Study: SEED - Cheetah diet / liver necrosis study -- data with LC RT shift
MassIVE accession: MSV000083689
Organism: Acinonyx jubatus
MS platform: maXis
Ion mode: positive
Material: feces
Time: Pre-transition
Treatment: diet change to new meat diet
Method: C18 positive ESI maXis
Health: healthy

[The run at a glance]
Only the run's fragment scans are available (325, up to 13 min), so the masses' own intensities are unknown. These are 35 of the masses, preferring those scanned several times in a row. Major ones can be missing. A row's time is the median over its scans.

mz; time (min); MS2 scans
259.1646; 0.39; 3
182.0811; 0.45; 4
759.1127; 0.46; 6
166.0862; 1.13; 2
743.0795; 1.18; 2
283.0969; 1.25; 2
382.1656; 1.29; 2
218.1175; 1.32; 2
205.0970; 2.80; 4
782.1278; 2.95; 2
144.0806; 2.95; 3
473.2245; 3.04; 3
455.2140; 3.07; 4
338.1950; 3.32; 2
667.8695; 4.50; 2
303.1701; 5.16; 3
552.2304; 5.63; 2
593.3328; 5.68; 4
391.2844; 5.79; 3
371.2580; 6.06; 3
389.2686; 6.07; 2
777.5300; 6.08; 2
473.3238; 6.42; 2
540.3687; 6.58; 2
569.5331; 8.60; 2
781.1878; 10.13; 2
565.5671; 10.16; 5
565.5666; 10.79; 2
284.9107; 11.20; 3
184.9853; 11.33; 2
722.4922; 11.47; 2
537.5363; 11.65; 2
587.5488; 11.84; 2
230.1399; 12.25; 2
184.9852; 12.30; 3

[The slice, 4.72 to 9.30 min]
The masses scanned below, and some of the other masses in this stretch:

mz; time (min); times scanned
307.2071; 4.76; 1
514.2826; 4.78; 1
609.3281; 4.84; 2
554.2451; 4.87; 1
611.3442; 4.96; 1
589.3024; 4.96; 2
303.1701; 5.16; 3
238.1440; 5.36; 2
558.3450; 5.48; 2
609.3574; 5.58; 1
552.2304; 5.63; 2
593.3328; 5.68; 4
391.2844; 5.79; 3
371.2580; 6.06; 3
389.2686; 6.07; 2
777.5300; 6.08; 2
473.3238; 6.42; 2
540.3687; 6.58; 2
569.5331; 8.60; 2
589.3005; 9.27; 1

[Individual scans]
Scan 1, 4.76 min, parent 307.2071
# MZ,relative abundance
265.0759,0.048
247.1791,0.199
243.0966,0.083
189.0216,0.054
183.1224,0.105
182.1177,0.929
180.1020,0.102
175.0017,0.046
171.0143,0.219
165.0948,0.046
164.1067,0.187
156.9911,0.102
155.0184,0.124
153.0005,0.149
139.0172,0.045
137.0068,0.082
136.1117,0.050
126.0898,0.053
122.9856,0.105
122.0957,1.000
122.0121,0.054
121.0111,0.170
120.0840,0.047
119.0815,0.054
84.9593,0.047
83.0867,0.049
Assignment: Unassigned.

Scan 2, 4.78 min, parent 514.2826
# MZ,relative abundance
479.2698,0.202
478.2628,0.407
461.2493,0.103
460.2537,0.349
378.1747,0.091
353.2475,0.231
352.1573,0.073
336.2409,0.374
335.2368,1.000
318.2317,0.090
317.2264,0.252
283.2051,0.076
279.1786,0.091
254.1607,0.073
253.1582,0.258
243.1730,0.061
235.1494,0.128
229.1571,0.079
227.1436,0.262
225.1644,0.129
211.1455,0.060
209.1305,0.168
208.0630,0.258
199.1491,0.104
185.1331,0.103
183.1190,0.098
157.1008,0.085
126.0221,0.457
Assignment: Tentatively 7-oxo-taurodeoxycholate, CC(CCC(=O)NCCS(=O)(=O)O)C1CCC2C3C(=O)CC4CC(O)CCC4(C)C3CC(O)C12C (C26H43NO7S, [M+H]+). Estimated probability 0.52.
Chance of each structure for C26H43NO7S [M+H]+:
- 7-oxo-taurodeoxycholate, CC(CCC(=O)NCCS(=O)(=O)O)C1CCC2C3C(=O)CC4CC(O)CCC4(C)C3CC(O)C12C 0.52
- something else 0.48
Peaks:
- 126.0221 C2H8NO3S+
- 157.1008 C12H13+
- 183.1190 C11H19S+
- 185.1331 C14H17+
- 208.0630 C7H14NO4S+
- 225.1644 C17H21+
- 227.1436 C16H19O+
- 243.1730 C17H23O+
- 253.1582 C18H21O+
- 279.1786 C13H27O6+
- 283.2051 C20H27O+
- 317.2264 C24H29+
- 335.2368 C24H31O+
- 352.1573 C18H26NO4S+
- 353.2475 C24H33O2+
- 478.2628 C26H40NO5S+
- 479.2698 C26H41NO5S+•

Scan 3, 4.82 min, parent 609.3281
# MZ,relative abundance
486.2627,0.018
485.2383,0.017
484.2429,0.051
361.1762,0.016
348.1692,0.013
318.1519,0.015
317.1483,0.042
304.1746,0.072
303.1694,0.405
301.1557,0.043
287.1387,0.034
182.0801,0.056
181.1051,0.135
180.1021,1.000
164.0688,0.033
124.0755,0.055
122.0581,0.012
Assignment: C33H45N4O7+; most likely C33H44N4O7 as [M+H]+. No structure assigned. Estimated probability 0.87. Class: Tetrapyrroles and derivatives.
Peaks:
- 124.0755 C7H10NO+
- 180.1021 C10H14NO2+
- 182.0801 C9H12NO3+
- 303.1694 C17H23N2O3+
- 317.1483 C17H21N2O4+
- 484.2429 C26H34N3O6+

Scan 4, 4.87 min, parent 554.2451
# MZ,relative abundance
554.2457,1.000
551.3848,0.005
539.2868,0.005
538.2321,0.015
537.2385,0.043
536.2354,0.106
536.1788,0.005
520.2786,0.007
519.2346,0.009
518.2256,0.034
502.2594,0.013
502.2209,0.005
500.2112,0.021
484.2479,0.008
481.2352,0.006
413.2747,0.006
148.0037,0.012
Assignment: Precursor loses H2O to 536.2354, 3 H2O to 500.2112.

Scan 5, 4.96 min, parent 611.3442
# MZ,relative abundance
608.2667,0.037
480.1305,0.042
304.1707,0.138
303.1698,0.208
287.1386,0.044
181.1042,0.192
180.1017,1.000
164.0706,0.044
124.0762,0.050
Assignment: C33H47N4O7+; most likely C33H46N4O7 as [M+H]+. No structure assigned. Estimated probability 0.85.
Peaks:
- 124.0762 C7H10NO+
- 164.0706 C9H10NO2+
- 180.1017 C10H14NO2+
- 287.1386 C16H19N2O3+
- 303.1698 C17H23N2O3+

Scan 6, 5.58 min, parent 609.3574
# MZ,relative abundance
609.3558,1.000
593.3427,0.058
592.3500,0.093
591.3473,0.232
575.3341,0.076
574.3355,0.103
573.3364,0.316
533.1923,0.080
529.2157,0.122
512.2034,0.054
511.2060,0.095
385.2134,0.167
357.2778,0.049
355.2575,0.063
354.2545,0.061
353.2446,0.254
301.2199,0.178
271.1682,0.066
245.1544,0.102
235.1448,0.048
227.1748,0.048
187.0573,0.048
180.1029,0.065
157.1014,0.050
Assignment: Precursor loses H2O to 591.3473, 2 H2O to 573.3364. By mass alone: 157.1014 C12H13+.

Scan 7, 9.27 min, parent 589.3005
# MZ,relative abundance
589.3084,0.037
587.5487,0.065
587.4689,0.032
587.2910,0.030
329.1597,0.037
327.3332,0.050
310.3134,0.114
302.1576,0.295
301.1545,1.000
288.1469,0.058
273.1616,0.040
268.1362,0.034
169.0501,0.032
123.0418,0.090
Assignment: C33H41N4O6+; most likely C33H40N4O6 as [M+H]+. No structure assigned. Estimated probability 0.80. Class: Tetrapyrroles and derivatives.
Peaks:
- 301.1545 C17H21N2O3+

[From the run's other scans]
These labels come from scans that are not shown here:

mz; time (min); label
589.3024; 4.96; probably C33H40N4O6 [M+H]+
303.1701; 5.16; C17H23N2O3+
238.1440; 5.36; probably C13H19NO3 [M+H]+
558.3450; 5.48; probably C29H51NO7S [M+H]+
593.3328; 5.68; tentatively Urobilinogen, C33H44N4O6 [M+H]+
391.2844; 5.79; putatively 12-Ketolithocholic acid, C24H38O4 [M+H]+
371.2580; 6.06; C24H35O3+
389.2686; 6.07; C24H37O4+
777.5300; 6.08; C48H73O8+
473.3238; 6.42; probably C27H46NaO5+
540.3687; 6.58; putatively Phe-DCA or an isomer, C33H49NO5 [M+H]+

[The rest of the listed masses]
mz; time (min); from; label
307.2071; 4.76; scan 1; no label
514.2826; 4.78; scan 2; tentatively 7-oxo-taurodeoxycholate, C26H43NO7S [M+H]+
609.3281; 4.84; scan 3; probably C33H44N4O7 [M+H]+
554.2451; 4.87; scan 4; no label
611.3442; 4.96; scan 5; probably C33H46N4O7 [M+H]+
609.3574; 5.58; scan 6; no label
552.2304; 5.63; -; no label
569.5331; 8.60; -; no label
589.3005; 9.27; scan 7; probably C33H40N4O6 [M+H]+